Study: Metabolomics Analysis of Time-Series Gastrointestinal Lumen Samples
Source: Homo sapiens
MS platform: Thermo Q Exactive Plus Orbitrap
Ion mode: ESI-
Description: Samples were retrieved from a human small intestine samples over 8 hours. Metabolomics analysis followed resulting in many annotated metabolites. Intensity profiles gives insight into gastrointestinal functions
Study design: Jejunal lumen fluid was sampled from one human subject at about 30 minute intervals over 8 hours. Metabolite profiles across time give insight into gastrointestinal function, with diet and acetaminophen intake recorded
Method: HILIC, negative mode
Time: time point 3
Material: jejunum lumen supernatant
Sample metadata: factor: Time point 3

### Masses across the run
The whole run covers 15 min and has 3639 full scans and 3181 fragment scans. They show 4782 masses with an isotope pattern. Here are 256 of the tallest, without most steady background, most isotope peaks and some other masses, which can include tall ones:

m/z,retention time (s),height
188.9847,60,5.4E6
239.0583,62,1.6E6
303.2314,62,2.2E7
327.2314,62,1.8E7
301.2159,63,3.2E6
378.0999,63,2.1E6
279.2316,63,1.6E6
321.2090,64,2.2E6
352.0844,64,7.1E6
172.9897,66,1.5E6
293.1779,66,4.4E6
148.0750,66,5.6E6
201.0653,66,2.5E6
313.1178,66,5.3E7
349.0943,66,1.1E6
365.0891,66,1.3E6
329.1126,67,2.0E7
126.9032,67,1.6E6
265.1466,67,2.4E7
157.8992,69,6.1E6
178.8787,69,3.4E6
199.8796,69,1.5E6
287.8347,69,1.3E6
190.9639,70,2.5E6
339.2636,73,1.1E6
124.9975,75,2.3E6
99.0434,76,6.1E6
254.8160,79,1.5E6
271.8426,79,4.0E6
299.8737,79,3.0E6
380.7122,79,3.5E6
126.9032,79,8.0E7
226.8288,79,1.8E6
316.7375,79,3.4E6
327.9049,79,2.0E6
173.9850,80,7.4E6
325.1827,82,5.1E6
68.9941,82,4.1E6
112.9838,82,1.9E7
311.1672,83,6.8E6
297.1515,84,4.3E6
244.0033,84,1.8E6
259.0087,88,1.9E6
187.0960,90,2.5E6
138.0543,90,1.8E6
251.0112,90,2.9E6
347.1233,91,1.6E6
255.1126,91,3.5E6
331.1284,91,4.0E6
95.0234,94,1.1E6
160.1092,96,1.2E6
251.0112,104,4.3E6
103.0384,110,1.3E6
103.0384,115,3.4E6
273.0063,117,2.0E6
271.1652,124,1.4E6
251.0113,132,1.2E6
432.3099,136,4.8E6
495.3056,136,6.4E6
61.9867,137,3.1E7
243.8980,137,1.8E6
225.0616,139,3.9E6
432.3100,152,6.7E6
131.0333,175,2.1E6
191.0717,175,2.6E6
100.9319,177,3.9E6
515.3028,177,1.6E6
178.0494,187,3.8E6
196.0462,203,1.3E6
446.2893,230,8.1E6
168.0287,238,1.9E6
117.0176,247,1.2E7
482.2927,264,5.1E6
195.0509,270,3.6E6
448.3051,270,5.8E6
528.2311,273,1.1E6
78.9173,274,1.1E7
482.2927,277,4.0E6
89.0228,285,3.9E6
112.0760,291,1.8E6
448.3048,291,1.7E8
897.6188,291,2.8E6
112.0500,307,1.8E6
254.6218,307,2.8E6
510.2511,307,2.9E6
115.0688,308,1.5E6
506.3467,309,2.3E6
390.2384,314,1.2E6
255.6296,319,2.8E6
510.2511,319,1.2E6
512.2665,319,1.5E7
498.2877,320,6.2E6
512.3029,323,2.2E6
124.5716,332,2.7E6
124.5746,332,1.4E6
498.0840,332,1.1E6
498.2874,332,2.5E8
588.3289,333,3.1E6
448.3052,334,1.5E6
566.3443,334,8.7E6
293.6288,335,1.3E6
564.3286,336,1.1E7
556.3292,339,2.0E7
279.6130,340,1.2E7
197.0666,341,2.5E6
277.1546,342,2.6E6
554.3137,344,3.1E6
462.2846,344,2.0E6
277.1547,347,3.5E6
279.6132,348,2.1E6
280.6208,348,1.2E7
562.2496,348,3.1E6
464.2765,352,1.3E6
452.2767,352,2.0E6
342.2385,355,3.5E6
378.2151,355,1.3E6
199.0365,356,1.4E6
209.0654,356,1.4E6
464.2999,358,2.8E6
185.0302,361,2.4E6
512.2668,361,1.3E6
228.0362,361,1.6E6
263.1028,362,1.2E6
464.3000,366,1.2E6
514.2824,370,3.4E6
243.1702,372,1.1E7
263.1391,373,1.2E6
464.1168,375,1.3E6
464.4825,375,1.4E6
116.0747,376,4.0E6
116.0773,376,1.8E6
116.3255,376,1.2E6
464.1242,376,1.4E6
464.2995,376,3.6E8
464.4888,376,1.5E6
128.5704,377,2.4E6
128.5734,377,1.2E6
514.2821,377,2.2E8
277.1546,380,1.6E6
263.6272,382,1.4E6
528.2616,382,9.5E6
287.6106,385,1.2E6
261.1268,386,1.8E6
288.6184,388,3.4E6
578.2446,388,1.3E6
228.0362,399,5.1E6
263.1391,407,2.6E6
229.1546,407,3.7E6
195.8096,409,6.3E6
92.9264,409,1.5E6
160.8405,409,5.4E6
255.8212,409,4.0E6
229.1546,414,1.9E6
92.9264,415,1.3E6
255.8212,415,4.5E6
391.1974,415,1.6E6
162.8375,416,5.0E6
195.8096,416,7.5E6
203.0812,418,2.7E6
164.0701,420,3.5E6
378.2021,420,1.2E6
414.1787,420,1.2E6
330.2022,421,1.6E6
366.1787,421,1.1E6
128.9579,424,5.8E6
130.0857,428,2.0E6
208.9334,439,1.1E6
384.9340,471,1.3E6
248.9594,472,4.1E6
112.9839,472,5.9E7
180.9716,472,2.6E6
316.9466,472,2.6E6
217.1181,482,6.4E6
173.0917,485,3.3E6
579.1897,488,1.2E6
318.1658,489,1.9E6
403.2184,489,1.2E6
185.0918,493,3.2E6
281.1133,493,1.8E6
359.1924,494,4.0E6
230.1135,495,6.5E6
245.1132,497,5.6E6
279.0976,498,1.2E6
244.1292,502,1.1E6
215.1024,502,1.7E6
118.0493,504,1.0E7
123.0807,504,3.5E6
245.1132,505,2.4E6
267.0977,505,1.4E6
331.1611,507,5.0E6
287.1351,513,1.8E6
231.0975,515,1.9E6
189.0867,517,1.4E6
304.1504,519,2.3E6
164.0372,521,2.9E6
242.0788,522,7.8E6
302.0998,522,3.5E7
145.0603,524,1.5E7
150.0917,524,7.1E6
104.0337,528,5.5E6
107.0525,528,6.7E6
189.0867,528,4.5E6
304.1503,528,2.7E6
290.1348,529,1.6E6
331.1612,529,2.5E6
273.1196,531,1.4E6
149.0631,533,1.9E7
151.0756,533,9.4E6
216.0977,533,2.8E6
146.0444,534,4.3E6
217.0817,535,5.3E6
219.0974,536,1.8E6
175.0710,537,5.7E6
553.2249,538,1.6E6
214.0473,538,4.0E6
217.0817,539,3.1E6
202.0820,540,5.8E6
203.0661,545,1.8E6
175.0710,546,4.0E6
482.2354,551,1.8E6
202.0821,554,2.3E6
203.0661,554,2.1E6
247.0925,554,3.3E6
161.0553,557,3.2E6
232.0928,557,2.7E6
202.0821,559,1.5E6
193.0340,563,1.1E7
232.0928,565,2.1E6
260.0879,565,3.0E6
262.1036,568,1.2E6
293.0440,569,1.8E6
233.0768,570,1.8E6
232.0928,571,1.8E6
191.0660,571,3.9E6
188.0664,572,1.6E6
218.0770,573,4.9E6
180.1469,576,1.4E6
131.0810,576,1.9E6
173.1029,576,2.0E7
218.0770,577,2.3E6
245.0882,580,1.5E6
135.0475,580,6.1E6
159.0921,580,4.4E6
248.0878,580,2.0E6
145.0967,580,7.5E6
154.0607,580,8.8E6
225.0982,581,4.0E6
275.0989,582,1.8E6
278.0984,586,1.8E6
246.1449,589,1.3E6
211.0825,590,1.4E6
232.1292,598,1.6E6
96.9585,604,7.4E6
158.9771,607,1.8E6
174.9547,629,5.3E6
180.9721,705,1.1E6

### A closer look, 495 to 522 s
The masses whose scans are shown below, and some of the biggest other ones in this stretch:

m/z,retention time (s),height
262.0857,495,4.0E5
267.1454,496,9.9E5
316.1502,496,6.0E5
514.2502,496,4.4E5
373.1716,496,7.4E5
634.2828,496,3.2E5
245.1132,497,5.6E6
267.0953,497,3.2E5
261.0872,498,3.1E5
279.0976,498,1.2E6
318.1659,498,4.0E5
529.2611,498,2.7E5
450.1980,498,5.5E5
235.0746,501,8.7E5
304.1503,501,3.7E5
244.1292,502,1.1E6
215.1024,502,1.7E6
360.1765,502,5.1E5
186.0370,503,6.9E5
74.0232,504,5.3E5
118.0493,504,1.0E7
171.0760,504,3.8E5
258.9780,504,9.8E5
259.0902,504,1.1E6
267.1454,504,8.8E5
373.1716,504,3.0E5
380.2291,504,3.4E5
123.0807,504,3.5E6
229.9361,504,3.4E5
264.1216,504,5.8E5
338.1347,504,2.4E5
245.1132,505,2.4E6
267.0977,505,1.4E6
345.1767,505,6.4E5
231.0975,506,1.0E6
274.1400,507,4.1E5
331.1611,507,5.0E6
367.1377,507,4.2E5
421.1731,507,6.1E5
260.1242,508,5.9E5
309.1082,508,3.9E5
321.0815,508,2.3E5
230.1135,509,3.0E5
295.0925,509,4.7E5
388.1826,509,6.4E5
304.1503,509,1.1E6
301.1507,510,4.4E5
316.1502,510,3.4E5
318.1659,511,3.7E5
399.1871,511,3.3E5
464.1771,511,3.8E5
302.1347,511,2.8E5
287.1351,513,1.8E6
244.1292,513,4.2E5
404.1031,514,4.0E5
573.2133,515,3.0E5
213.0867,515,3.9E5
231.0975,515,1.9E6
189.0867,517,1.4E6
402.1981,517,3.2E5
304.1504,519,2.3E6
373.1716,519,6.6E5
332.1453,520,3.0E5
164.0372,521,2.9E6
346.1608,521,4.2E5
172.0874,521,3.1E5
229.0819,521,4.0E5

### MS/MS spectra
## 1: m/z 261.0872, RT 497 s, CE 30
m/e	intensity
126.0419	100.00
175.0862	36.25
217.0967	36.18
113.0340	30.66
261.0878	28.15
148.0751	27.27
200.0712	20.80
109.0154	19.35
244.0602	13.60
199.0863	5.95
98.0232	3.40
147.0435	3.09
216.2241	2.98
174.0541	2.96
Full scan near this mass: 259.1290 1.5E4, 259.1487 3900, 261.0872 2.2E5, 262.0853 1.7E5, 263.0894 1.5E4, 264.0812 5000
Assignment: Composition C13H13N2O4-; not identified further. Confidence 0.99.
Peak assignments:
- 109.0154 = C5H3NO2-•
- 113.0340 = C4H5N2O2- (C9H8O2 lost)
- 126.0419 = C5H6N2O2-•
- 148.0751 = C9H10NO- (C4H3NO3 lost)
- 175.0862 = C10H11N2O- (C3H2O3 lost)
- 199.0863 = C12H11N2O- (CH2O3 lost)
- 200.0712 = C12H10NO2- (CH3NO2 lost)
- 217.0967 = C12H13N2O2- (CO2 lost)
- 244.0602 = C13H10NO4- (NH3 lost)
- 261.0878 = C13H13N2O4- (precursor)

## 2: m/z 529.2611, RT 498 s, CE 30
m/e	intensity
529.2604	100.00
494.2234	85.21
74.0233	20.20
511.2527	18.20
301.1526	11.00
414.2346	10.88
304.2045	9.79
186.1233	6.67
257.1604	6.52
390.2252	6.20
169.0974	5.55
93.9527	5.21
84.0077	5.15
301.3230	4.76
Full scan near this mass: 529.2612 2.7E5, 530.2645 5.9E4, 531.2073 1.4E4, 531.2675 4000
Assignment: Neutral losses: H2O + NH3 to 494.2234.

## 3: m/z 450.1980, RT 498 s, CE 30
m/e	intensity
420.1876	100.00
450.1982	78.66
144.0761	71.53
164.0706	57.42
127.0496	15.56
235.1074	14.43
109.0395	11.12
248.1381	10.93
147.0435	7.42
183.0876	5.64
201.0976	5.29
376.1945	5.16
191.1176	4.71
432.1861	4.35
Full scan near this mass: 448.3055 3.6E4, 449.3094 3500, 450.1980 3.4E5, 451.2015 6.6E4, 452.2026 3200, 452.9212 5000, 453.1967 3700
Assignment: Neutral losses: CH2O to 420.1876.

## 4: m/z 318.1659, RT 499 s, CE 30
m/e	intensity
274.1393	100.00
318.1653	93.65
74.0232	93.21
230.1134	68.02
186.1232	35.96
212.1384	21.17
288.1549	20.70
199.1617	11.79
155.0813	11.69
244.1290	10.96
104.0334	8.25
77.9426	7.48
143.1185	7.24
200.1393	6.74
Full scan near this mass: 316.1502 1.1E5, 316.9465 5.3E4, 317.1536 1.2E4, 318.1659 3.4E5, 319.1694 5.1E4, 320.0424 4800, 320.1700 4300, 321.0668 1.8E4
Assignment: Composition C13H24N3O6-; not identified further. Confidence 0.99.
Peak assignments:
- 74.0232 = C2H4NO2-
- 104.0334 = C3H6NO3-
- 143.1185 = C7H15N2O- (C6H9NO5 lost)
- 155.0813 = C7H11N2O2- (C6H13NO4 lost)
- 186.1232 = C8H16N3O2- (C5H8O4 lost)
- 200.1393 = C9H18N3O2- (C4H6O4 lost)
- 212.1384 = C10H18N3O2- (C3H6O4 lost)
- 288.1549 = C12H22N3O5- (CH2O lost)
- 318.1653 = C13H24N3O6- (precursor)

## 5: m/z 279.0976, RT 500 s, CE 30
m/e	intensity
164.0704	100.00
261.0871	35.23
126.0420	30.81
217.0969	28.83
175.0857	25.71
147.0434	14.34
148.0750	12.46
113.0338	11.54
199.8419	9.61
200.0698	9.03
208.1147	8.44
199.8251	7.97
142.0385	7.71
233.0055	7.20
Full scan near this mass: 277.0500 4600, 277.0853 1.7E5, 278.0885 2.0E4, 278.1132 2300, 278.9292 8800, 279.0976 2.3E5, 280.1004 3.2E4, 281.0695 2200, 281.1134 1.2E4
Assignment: C13H16N2O5, seen as [M-H]-. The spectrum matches Asp-Phe, NC(CC(=O)O)C(=O)NC(Cc1ccccc1)C(=O)O (MSI level 2). No standard was run, so an isomer is possible.
Peak assignments:
- 113.0338 = C4H5N2O2- (C9H10O3 lost)
- 126.0420 = C5H6N2O2-•
- 147.0434 = C9H7O2- (C4H8N2O3 lost)
- 148.0750 = C9H10NO- (C4H5NO4 lost)
- 164.0704 = C9H10NO2- (C4H5NO3 lost)
- 175.0857 = C10H11N2O- (C3H4O4 lost)
- 200.0698 = C12H10NO2- (CH5NO3 lost)
- 217.0969 = C12H13N2O2- (CH2O3 lost)
- 261.0871 = C13H13N2O4- (H2O lost)

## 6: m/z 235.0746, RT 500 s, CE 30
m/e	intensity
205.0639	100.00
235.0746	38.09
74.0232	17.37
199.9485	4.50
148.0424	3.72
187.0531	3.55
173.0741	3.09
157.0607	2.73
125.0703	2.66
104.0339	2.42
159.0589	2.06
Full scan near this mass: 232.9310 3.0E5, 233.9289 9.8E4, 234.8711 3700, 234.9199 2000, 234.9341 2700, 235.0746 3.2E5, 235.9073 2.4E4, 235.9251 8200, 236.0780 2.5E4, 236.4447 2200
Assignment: C8H15N2O4S-; most likely C8H16N2O4S as [M-H]-. No structure assigned. Confidence 0.99.
Ranked candidates for C8H16N2O4S [M-H]-:
- CSCCC(N)C(=O)NC(CO)C(=O)O 0.46
- none of these 0.54
Peak assignments:
- 74.0232 = C2H4NO2- (C6H11NO2S lost)
- 205.0639 = C7H13N2O3S- (CH2O lost)
- 235.0746 = C8H15N2O4S- (precursor)

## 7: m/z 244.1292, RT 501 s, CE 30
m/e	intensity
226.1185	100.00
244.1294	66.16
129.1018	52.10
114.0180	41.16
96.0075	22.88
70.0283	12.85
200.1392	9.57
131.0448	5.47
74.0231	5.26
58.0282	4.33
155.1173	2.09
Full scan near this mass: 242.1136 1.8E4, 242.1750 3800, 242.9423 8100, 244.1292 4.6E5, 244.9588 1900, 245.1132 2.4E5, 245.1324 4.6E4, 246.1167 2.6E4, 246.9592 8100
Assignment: Composition C10H18N3O4-; not identified further. Confidence 1.00. Class: Carboxylic acids and derivatives.
Peak assignments:
- 58.0282 = C2H4NO- (C8H14N2O3 lost)
- 70.0283 = C3H4NO- (C7H14N2O3 lost)
- 74.0231 = C2H4NO2- (C8H14N2O2 lost)
- 96.0075 = C4H2NO2- (C6H16N2O2 lost)
- 114.0180 = C4H4NO3- (C6H14N2O lost)
- 129.1018 = C6H13N2O- (C4H5NO3 lost)
- 131.0448 = C4H7N2O3- (C6H11NO lost)
- 200.1392 = C9H18N3O2- (CO2 lost)
- 226.1185 = C10H16N3O3- (H2O lost)
- 244.1294 = C10H18N3O4- (precursor)

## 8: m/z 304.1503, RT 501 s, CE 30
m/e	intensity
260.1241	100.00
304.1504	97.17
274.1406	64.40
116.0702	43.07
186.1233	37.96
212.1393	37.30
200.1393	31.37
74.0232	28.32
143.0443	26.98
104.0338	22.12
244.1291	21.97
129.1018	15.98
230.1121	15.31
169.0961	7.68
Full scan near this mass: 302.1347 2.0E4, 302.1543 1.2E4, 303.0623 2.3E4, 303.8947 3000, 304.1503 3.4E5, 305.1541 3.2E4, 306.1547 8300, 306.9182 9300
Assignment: Composition C12H22N3O6-; not identified further. Confidence 1.00.
Peak assignments:
- 74.0232 = C2H4NO2-
- 104.0338 = C3H6NO3-
- 116.0702 = C5H10NO2- (C7H12N2O4 lost)
- 129.1018 = C6H13N2O- (C6H9NO5 lost)
- 143.0443 = C5H7N2O3- (C7H15NO3 lost)
- 169.0961 = C8H13N2O2- (C4H9NO4 lost)
- 186.1233 = C8H16N3O2- (C4H6O4 lost)
- 200.1393 = C9H18N3O2- (C3H4O4 lost)
- 212.1393 = C10H18N3O2- (C2H4O4 lost)
- 230.1121 = C9H16N3O4- (C3H6O2 lost)
- 304.1504 = C12H22N3O6- (precursor)

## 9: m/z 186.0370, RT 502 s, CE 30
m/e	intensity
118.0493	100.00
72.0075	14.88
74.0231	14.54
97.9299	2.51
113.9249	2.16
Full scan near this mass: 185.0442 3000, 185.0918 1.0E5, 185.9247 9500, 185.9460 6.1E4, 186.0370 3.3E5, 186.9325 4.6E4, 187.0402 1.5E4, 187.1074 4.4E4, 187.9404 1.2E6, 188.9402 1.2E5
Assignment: C5H9NNaO5-; most likely C4H9NO3 as [M-H+HCOONa]-. No structure assigned. Another ion of the same compound would help confirm this. Confidence 0.85.
Peak assignments:
- 72.0075 = C2H2NO2- (C3H7NaO3 lost)
- 74.0231 = C2H4NO2- (C3H5NaO3 lost)
- 118.0493 = C4H8NO3- (CHNaO2 lost)

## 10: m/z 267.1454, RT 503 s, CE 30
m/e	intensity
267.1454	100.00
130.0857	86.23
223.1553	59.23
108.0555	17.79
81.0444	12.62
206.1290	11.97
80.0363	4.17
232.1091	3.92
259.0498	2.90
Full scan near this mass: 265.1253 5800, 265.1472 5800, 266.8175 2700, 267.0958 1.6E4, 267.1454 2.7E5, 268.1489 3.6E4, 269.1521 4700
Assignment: C12H19N4O3-; most likely C12H20N4O3 as [M-H]-. No structure assigned. Confidence 1.00.
Ranked candidates for C12H20N4O3 [M-H]-:
- Histidinyl-Leucine, CC(C)CC(NC(=O)C(N)Cc1c[nH]cn1)C(=O)O 0.11
- Histidinyl-Isoleucine, CCC(C)C(NC(=O)C(N)Cc1c[nH]cn1)C(=O)O 0.08
- none of these 0.81
Peak assignments:
- 81.0444 = C4H5N2- (C8H14N2O3 lost)
- 108.0555 = C5H6N3- (C7H13NO3 lost)
- 130.0857 = C6H12NO2- (C6H7N3O lost)
- 206.1290 = C11H16N3O- (CH3NO2 lost)
- 223.1553 = C11H19N4O- (CO2 lost)
- 267.1454 = C12H19N4O3- (precursor)

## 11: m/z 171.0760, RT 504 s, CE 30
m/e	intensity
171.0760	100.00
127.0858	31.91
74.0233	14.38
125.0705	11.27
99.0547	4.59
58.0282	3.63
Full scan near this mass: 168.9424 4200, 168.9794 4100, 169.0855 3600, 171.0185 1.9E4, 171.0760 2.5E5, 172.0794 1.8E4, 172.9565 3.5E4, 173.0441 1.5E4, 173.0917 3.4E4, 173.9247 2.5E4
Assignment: Composition C7H11N2O3-; not identified further. Possibly formed in the source. Confidence 0.92.
Peak assignments:
- 58.0282 = C2H4NO- (C5H7NO2 lost)
- 74.0233 = C2H4NO2- (C5H7NO lost)
- 99.0547 = C4H7N2O- (C3H4O2 lost)
- 125.0705 = C6H9N2O- (CH2O2 lost)
- 127.0858 = C6H11N2O- (CO2 lost)
- 171.0760 = C7H11N2O3- (precursor)

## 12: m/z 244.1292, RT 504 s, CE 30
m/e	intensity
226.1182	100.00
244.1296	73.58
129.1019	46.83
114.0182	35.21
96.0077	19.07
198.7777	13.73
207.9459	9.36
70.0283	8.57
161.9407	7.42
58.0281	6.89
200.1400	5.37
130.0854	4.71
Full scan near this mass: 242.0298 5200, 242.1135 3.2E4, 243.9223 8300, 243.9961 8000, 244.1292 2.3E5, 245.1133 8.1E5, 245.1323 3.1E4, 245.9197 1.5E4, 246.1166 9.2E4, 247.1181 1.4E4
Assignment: Composition C10H18N3O4-; not identified further. Confidence 1.00.
Peak assignments:
- 58.0281 = C2H4NO- (C8H14N2O3 lost)
- 70.0283 = C3H4NO- (C7H14N2O3 lost)
- 96.0077 = C4H2NO2- (C6H16N2O2 lost)
- 114.0182 = C4H4NO3- (C6H14N2O lost)
- 129.1019 = C6H13N2O- (C4H5NO3 lost)
- 130.0854 = C6H12NO2- (C4H6N2O2 lost)
- 226.1182 = C10H16N3O3- (H2O lost)
- 244.1296 = C10H18N3O4- (precursor)

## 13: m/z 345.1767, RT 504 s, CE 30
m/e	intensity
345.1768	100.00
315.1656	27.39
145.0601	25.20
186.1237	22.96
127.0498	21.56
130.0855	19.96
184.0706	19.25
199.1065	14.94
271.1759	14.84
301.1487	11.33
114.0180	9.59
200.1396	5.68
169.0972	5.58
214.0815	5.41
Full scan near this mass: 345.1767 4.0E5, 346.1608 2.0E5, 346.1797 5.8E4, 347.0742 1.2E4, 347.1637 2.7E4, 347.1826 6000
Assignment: C14H25N4O6-; most likely C14H26N4O6 as [M-H]-. No structure assigned. Confidence 0.95.
Peak assignments:
- 114.0180 = C4H4NO3-
- 127.0498 = C5H7N2O2-
- 130.0855 = C6H12NO2-
- 145.0601 = C5H9N2O3-
- 169.0972 = C8H13N2O2- (C6H12N2O4 lost)
- 184.0706 = C7H10N3O3- (C7H15NO3 lost)
- 186.1237 = C8H16N3O2- (C6H9NO4 lost)
- 199.1065 = C9H15N2O3- (C5H10N2O3 lost)
- 214.0815 = C8H12N3O4- (C6H13NO2 lost)
- 271.1759 = C12H23N4O3- (C2H2O3 lost)
- 301.1487 = C12H21N4O5- (C2H4O lost)
- 315.1656 = C13H23N4O5- (CH2O lost)
- 345.1768 = C14H25N4O6- (precursor)

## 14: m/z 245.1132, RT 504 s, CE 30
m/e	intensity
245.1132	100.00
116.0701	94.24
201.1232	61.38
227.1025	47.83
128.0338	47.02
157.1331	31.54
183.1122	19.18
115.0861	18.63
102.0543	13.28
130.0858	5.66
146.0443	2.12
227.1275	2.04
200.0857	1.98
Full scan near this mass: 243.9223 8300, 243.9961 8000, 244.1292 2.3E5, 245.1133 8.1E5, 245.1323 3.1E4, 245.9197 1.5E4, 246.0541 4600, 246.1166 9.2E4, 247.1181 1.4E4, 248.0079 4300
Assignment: Putatively Val-Glu (C10H18N2O5, [M-H]-): CC(C)C(N)C(=O)NC(CCC(=O)O)C(=O)O A positional isomer or stereoisomer could give the same spectrum.
Peak assignments:
- 102.0543 = C4H8NO2- (C6H9NO3 lost)
- 115.0861 = C5H11N2O- (C5H6O4 lost)
- 116.0701 = C5H10NO2- (C5H7NO3 lost)
- 128.0338 = C5H6NO3- (C5H11NO2 lost)
- 146.0443 = C5H8NO4- (C5H9NO lost)
- 157.1331 = C8H17N2O- (C2O4 lost)
- 183.1122 = C9H15N2O2- (CH2O3 lost)
- 201.1232 = C9H17N2O3- (CO2 lost)
- 227.1025 = C10H15N2O4- (H2O lost)
- 245.1132 = C10H17N2O5- (precursor)

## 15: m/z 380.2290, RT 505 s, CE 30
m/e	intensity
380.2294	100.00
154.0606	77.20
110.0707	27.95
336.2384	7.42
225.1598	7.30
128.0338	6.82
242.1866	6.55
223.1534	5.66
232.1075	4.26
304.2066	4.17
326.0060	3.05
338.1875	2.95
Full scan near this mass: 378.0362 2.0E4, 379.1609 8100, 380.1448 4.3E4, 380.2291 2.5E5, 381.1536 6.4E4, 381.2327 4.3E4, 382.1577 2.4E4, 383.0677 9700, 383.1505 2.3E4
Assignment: C18H30N5O4-; most likely C18H31N5O4 as [M-H]-. No structure assigned. Confidence 0.74.
Ranked candidates for C18H31N5O4 [M-H]-:
- CC(C)CC(N)C(=O)NC(CC(C)C)C(=O)NC(Cc1cnc[nH]1)C(=O)O 0.27
- CCC(C)C(N)C(=O)NC(C(=O)NC(Cc1cnc[nH]1)C(=O)O)C(C)CC 0.09
- CCC(C)C(NC(=O)C(N)CC(C)C)C(=O)NC(Cc1cnc[nH]1)C(=O)O 0.07
- CCC(C)C(N)C(=O)NC(CC(C)C)C(=O)NC(Cc1cnc[nH]1)C(=O)O 0.04
- NCCCCCC(=O)NCCCCCC(=O)NC(Cc1cnc[nH]1)C(=O)O (in silico) 0.03
- none of these 0.50
Peak assignments:
- 110.0707 = C5H8N3-
- 128.0338 = C5H6NO3-
- 154.0606 = C6H8N3O2-
- 223.1534 = C11H19N4O- (C7H11NO3 lost)
- 225.1598 = C12H21N2O2- (C6H9N3O2 lost)
- 232.1075 = C12H14N3O2- (C6H16N2O2 lost)
- 336.2384 = C17H30N5O2- (CO2 lost)
- 380.2294 = C18H30N5O4- (precursor)

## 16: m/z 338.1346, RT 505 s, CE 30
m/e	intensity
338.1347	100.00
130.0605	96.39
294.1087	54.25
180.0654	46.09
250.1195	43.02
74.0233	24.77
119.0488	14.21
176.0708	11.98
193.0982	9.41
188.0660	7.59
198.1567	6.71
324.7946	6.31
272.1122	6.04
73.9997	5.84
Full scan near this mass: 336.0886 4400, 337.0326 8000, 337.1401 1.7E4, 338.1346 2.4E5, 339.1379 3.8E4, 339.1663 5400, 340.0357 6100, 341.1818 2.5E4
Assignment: C15H20N3O6-; most likely C15H21N3O6 as [M-H]-. No structure assigned. Confidence 0.84.
Ranked candidates for C15H21N3O6 [M-H]-:
- Thr-Gly-Tyr, CC(O)C(N)C(=O)NCC(=O)NC(Cc1ccc(O)cc1)C(=O)O 0.34
- Gly-Thr-Tyr, CC(O)C(NC(=O)CN)C(=O)NC(Cc1ccc(O)cc1)C(=O)O 0.19
- Thr-Tyr-Gly, CC(O)C(N)C(=O)NC(Cc1ccc(O)cc1)C(=O)NCC(=O)O 0.07
- none of these 0.40
Peak assignments:
- 74.0233 = C2H4NO2-
- 119.0488 = C8H7O-
- 130.0605 = C4H8N3O2-
- 176.0708 = C10H10NO2- (C5H10N2O4 lost)
- 180.0654 = C9H10NO3- (C6H10N2O3 lost)
- 188.0660 = C6H10N3O4- (C9H10O2 lost)
- 250.1195 = C14H18O4-•
- 272.1122 = C12H18NO6- (C3H2N2 lost)
- 338.1347 = C15H20N3O6- (precursor)

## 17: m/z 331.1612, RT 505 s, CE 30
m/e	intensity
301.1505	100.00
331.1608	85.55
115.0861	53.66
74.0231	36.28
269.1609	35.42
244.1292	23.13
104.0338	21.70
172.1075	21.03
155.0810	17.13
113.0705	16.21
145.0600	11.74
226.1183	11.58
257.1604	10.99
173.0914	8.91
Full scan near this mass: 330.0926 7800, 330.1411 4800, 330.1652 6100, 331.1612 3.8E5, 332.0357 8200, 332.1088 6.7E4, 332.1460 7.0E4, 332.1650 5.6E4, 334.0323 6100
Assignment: C13H23N4O6-; most likely C13H24N4O6 as [M-H]-. No structure assigned. Confidence 0.94.
Ranked candidates for C13H24N4O6 [M-H]-:
- CC(NC(=O)CNC(=O)C(N)C(C)C)C(=O)NC(CO)C(=O)O (in silico) 0.22
- none of these 0.78
Peak assignments:
- 74.0231 = C2H4NO2-
- 104.0338 = C3H6NO3-
- 113.0705 = C5H9N2O-
- 115.0861 = C5H11N2O-
- 145.0600 = C5H9N2O3- (C8H14N2O3 lost)
- 155.0810 = C7H11N2O2- (C6H12N2O4 lost)
- 172.1075 = C7H14N3O2- (C6H9NO4 lost)
- 173.0914 = C7H13N2O3- (C6H10N2O3 lost)
- 226.1183 = C10H16N3O3- (C3H7NO3 lost)
- 257.1604 = C11H21N4O3- (C2H2O3 lost)
- 269.1609 = C12H21N4O3- (CH2O3 lost)
- 301.1505 = C12H21N4O5- (CH2O lost)
- 331.1608 = C13H23N4O6- (precursor)

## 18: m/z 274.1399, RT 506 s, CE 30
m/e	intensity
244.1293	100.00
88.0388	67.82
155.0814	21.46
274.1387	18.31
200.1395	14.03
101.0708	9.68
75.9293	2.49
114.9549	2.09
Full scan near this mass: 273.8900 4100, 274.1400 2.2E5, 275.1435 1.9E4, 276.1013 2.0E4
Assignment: Composition C11H20N3O5-; not identified further. Possibly formed in the source. Confidence 0.99.
Peak assignments:
- 88.0388 = C3H6NO2- (C8H14N2O3 lost)
- 101.0708 = C4H9N2O- (C7H11NO4 lost)
- 155.0814 = C7H11N2O2- (C4H9NO3 lost)
- 244.1293 = C10H18N3O4- (CH2O lost)
- 274.1387 = C11H20N3O5- (precursor)

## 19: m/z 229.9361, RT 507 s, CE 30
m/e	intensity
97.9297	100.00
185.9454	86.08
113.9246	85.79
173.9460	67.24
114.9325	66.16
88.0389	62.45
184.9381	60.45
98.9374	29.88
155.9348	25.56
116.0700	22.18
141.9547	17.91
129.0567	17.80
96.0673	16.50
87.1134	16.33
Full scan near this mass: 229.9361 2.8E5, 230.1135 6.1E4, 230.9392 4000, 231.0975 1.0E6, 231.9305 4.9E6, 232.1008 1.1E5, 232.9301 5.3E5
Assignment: Likely inorganic or metal-containing ion. Confidence 0.80.

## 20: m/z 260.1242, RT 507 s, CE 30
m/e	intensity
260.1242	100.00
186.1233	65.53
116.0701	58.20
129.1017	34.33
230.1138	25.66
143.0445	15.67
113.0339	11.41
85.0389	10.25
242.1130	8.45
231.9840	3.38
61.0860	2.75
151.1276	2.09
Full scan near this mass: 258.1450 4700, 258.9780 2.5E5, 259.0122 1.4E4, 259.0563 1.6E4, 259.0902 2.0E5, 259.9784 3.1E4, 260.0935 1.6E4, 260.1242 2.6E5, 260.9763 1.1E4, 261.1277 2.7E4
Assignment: Composition C10H18N3O5-; not identified further. Confidence 1.00.
Peak assignments:
- 85.0389 = C3H5N2O- (C7H13NO4 lost)
- 113.0339 = C4H5N2O2- (C6H13NO3 lost)
- 116.0701 = C5H10NO2- (C5H8N2O3 lost)
- 129.1017 = C6H13N2O- (C4H5NO4 lost)
- 143.0445 = C5H7N2O3- (C5H11NO2 lost)
- 186.1233 = C8H16N3O2- (C2H2O3 lost)
- 230.1138 = C9H16N3O4- (CH2O lost)
- 242.1130 = C10H16N3O4- (H2O lost)
- 260.1242 = C10H18N3O5- (precursor)

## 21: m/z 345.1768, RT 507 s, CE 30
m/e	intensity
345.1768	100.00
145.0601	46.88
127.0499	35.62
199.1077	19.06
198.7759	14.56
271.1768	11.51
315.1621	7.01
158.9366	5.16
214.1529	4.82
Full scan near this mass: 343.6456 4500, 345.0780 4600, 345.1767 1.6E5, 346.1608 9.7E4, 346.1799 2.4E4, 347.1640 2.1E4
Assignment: Ion formula probably C14H25N4O6-. Confidence 0.68.
Peak assignments:
- 127.0499 = C5H7N2O2-
- 145.0601 = C5H9N2O3-
- 199.1077 = C9H15N2O3- (C5H10N2O3 lost)
- 214.1529 = C10H20N3O2- (C4H5NO4 lost)
- 315.1621 = C13H23N4O5- (CH2O lost)
- 345.1768 = C14H25N4O6- (precursor)

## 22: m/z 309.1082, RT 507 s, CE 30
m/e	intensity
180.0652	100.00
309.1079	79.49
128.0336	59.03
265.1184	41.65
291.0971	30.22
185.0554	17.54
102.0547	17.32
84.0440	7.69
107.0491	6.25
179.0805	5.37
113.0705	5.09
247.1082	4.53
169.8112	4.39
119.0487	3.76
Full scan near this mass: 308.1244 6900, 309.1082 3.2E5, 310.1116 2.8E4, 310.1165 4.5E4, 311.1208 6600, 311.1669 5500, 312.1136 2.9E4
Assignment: Composition C14H17N2O6-; not identified further. Confidence 1.00. Class: Carboxylic acids and derivatives.
Peak assignments:
- 84.0440 = C4H6NO-
- 102.0547 = C4H8NO2-
- 107.0491 = C7H7O-
- 113.0705 = C5H9N2O- (C9H8O5 lost)
- 128.0336 = C5H6NO3- (C9H11NO3 lost)
- 179.0805 = C9H11N2O2- (C5H6O4 lost)
- 180.0652 = C9H10NO3- (C5H7NO3 lost)
- 185.0554 = C7H9N2O4- (C7H8O2 lost)
- 265.1184 = C13H17N2O4- (CO2 lost)
- 291.0971 = C14H15N2O5- (H2O lost)
- 309.1079 = C14H17N2O6- (precursor)

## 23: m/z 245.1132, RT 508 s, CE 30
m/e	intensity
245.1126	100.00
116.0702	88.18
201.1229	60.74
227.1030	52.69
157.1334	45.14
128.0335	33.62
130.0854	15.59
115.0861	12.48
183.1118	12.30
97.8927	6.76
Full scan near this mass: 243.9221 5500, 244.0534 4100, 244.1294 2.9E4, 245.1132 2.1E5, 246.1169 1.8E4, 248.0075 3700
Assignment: Val-Glu, C10H18N2O5, [M-H]-, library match (level 2). SMILES CC(C)C(N)C(=O)NC(CCC(=O)O)C(=O)O.
Peak assignments:
- 115.0861 = C5H11N2O- (C5H6O4 lost)
- 116.0702 = C5H10NO2- (C5H7NO3 lost)
- 128.0335 = C5H6NO3- (C5H11NO2 lost)
- 157.1334 = C8H17N2O- (C2O4 lost)
- 183.1118 = C9H15N2O2- (CH2O3 lost)
- 201.1229 = C9H17N2O3- (CO2 lost)
- 227.1030 = C10H15N2O4- (H2O lost)
- 245.1126 = C10H17N2O5- (precursor)

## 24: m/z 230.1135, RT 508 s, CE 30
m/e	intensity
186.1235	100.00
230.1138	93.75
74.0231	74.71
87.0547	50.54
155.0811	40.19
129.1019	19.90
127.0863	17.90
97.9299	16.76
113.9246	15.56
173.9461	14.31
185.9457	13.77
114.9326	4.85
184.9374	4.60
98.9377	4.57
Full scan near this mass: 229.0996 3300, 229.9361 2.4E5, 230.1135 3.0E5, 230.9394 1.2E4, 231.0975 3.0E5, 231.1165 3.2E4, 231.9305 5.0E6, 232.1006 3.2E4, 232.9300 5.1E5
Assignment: Comes out with scan 20, whose fragments include this mass, so it may be a piece broken off in the ion source. From this scan alone: Level 3: related to the [M-H]- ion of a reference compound, CC(C)C(=O)NCC(=O)NCC(=O)O, with +CH3N (+29.0265 Da). (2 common, 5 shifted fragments) Formula C9H17N3O4, [M-H]-. The scaffold is a hypothesis.
Peak assignments:
- 74.0231 = C2H4NO2- (C7H12N2O2 lost)
- 87.0547 = C3H7N2O- (C6H9NO3 lost)
- 127.0863 = C6H11N2O- (C3H5NO3 lost)
- 129.1019 = C6H13N2O- (C3H3NO3 lost)
- 155.0811 = C7H11N2O2- (C2H5NO2 lost)
- 186.1235 = C8H16N3O2- (CO2 lost)
- 230.1138 = C9H16N3O4- (precursor)

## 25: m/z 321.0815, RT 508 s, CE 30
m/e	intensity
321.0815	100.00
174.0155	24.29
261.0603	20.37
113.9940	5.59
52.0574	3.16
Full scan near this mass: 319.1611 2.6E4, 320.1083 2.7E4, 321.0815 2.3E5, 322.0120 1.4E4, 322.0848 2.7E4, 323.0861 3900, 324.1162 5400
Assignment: Composition C12H17O10-; not identified further. Confidence 0.98.
Peak assignments:
- 113.9940 = C4H2O4-•
- 174.0155 = C6H6O6-•
- 261.0603 = C10H13O8- (C2H4O2 lost)
- 321.0815 = C12H17O10- (precursor)

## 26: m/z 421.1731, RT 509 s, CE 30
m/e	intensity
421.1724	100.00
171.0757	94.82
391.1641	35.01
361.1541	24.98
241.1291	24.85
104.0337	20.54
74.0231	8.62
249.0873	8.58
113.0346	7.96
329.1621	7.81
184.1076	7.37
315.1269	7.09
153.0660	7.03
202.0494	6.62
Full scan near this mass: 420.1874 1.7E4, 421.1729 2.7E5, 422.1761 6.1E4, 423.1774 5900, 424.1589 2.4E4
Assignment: Tentative formulas, best first: C16H29N4O7S- 0.09.

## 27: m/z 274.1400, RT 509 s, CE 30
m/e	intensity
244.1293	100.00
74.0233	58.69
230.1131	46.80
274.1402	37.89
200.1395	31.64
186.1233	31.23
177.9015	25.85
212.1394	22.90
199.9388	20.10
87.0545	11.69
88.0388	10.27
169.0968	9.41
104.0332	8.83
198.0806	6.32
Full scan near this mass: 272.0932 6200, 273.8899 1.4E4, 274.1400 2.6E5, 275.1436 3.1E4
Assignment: Composition C11H20N3O5-; not identified further. Confidence 1.00. Class: Carboxylic acids and derivatives. Possibly formed in the source.
Peak assignments:
- 74.0233 = C2H4NO2-
- 87.0545 = C3H7N2O- (C8H13NO4 lost)
- 88.0388 = C3H6NO2- (C8H14N2O3 lost)
- 104.0332 = C3H6NO3- (C8H14N2O2 lost)
- 169.0968 = C8H13N2O2- (C3H7NO3 lost)
- 186.1233 = C8H16N3O2- (C3H4O3 lost)
- 212.1394 = C10H18N3O2- (CH2O3 lost)
- 230.1131 = C9H16N3O4- (C2H4O lost)
- 244.1293 = C10H18N3O4- (CH2O lost)
- 274.1402 = C11H20N3O5- (precursor)

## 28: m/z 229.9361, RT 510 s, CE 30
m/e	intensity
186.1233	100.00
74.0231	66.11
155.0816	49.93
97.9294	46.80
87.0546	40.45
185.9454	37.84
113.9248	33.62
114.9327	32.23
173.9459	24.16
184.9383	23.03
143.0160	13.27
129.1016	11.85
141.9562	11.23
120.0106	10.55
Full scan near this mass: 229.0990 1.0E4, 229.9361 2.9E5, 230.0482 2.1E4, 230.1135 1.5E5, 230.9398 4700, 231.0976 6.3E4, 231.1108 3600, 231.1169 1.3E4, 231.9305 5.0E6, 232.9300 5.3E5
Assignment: Likely inorganic or metal-containing ion. This scan alone may not settle the call. Confidence 0.78.

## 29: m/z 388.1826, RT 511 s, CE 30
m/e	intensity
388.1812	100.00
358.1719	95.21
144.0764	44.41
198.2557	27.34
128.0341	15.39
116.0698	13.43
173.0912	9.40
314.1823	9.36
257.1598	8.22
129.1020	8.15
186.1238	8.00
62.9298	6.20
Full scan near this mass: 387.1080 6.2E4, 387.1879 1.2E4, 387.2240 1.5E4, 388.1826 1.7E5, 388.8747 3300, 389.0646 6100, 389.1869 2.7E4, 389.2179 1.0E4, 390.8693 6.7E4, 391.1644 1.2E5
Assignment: Neutral losses: CH2O to 358.1719.

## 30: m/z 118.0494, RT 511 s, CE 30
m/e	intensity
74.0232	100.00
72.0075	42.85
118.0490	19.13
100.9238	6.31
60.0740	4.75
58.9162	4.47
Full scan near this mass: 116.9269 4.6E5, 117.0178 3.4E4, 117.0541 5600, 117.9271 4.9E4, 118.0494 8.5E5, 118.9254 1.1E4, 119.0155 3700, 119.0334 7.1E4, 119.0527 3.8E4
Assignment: Elutes with scan 9, and the two masses fit one molecule, C4H9NO3, as [M-H+HCOONa]- there and [M-H]- here. C4H9NO3, seen as [M-H]-; assigned to threonine, CC(O)C(N)C(=O)O. Confidence 0.93.
Ranked candidates for C4H9NO3 [M-H]-:
- threonine, CC(O)C(N)C(=O)O 0.93
- none of these 0.07
Peak assignments:
- 72.0075 = C2H2NO2- (C2H6O lost)
- 74.0232 = C2H4NO2- glycinate
- 118.0490 = C4H8NO3- (precursor)

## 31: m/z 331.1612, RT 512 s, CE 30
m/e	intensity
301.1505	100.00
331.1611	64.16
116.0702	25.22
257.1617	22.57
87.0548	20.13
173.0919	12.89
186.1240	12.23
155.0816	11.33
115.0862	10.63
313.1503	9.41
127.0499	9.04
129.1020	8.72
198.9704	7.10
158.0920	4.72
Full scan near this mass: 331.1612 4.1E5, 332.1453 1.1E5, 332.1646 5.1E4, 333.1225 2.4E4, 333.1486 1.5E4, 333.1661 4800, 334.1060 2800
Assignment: C13H23N4O6-; most likely C13H24N4O6 as [M-H]-. No structure assigned. Confidence 0.88.
Ranked candidates for C13H24N4O6 [M-H]-:
- CC(NC(=O)CNC(=O)C(N)C(C)C)C(=O)NC(CO)C(=O)O (in silico) 0.22
- none of these 0.78
Peak assignments:
- 87.0548 = C3H7N2O-
- 115.0862 = C5H11N2O-
- 116.0702 = C5H10NO2-
- 127.0499 = C5H7N2O2-
- 129.1020 = C6H13N2O-
- 155.0816 = C7H11N2O2- (C6H12N2O4 lost)
- 158.0920 = C6H12N3O2- (C7H11NO4 lost)
- 173.0919 = C7H13N2O3- (C6H10N2O3 lost)
- 301.1505 = C12H21N4O5- (CH2O lost)
- 313.1503 = C13H21N4O5- (H2O lost)
- 331.1611 = C13H23N4O6- (precursor)

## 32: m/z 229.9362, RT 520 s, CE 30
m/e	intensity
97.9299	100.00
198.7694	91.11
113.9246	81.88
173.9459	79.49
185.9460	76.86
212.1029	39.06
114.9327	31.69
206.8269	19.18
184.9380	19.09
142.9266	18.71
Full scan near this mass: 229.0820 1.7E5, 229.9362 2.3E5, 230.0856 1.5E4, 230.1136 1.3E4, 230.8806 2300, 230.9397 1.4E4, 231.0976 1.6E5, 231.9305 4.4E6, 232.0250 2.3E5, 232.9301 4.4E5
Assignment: Likely inorganic or metal-containing ion. Confidence 0.80.

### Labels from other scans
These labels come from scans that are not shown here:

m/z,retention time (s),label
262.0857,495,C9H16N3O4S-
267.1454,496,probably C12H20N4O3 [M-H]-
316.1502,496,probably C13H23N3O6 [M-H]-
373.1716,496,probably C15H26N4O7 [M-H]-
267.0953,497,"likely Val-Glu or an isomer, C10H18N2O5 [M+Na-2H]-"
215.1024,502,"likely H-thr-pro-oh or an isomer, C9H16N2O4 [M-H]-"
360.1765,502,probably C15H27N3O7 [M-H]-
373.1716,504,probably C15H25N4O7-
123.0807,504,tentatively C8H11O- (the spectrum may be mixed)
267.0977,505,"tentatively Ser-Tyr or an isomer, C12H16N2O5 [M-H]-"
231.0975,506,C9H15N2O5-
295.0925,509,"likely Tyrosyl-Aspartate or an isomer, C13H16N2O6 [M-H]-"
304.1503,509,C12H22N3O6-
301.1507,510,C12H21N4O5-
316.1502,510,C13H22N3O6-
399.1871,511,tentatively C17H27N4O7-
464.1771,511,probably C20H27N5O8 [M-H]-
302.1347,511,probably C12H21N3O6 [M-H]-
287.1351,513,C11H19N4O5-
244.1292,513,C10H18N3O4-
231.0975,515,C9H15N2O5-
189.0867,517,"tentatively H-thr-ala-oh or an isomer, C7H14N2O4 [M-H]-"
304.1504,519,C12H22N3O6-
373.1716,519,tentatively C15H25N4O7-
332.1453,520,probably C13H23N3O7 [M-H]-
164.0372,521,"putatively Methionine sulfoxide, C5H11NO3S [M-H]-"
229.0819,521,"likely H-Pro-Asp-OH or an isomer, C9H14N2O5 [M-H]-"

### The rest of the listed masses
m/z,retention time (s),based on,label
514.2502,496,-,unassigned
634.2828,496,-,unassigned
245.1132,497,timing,probably [M-H]- of the molecule that gives 267.0953 (likely Val-Glu or an isomer)
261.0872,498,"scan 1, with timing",probably [M-H-H2O]- of the molecule that gives 279.0976 (putatively Asp-Phe)
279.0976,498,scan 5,"putatively Asp-Phe, C13H16N2O5 [M-H]-"
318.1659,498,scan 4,C13H24N3O6-
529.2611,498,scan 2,unassigned
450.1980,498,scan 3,unassigned
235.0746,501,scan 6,probably C8H16N2O4S [M-H]-
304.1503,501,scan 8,C12H22N3O6-
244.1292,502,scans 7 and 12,C10H18N3O4-
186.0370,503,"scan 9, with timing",probably [M-H+HCOONa]- of the molecule that gives 118.0493 (threonine)
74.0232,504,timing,probably an in-source fragment of the molecule that gives 118.0493 (threonine)
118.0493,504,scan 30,"threonine, C4H9NO3 [M-H]-"
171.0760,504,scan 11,C7H11N2O3-
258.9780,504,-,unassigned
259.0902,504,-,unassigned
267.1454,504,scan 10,probably C12H20N4O3 [M-H]-
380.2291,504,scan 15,probably C18H31N5O4 [M-H]-
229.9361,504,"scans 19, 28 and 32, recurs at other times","probably an inorganic or metal-containing ion (perhaps background, or a peak's tail)"
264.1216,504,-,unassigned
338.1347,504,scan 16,probably C15H21N3O6 [M-H]-
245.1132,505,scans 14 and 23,"putatively Val-Glu, C10H18N2O5 [M-H]-"
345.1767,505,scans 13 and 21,probably C14H26N4O6 [M-H]-
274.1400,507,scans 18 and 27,C11H20N3O5-
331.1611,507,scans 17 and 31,probably C13H24N4O6 [M-H]-
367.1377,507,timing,probably [M+Cl]- of the molecule that gives 331.1611 (C13H24N4O6)
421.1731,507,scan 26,unassigned
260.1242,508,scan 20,C10H18N3O5-
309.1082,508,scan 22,C14H17N2O6-
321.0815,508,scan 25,C12H17O10-
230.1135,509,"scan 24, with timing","C9H16N3O4-, probably an in-source fragment of the molecule that gives 260.1242 (C10H18N3O5-)"
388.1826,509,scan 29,unassigned
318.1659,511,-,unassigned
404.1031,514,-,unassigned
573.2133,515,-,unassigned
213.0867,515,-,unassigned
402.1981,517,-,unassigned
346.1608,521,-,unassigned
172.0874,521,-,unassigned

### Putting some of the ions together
- At 497 s, 2 masses probably come from one molecule, likely Val-Glu or an isomer (C10H18N2O5): 267.0953 [M+Na-2H]- and 245.1132 [M-H]-.
- At 498 s, 2 masses probably come from one molecule, putatively Asp-Phe (C13H16N2O5): 279.0976 [M-H]- and 261.0872 [M-H-H2O]-.
- At 504 s, 3 masses probably come from one molecule, threonine (C4H9NO3): 118.0493 [M-H]-, 186.0370 [M-H+HCOONa]- and 74.0232 fragment.
- At 507 s, 2 masses probably come from one molecule, C13H24N4O6: 331.1611 [M-H]- and 367.1377 [M+Cl]-.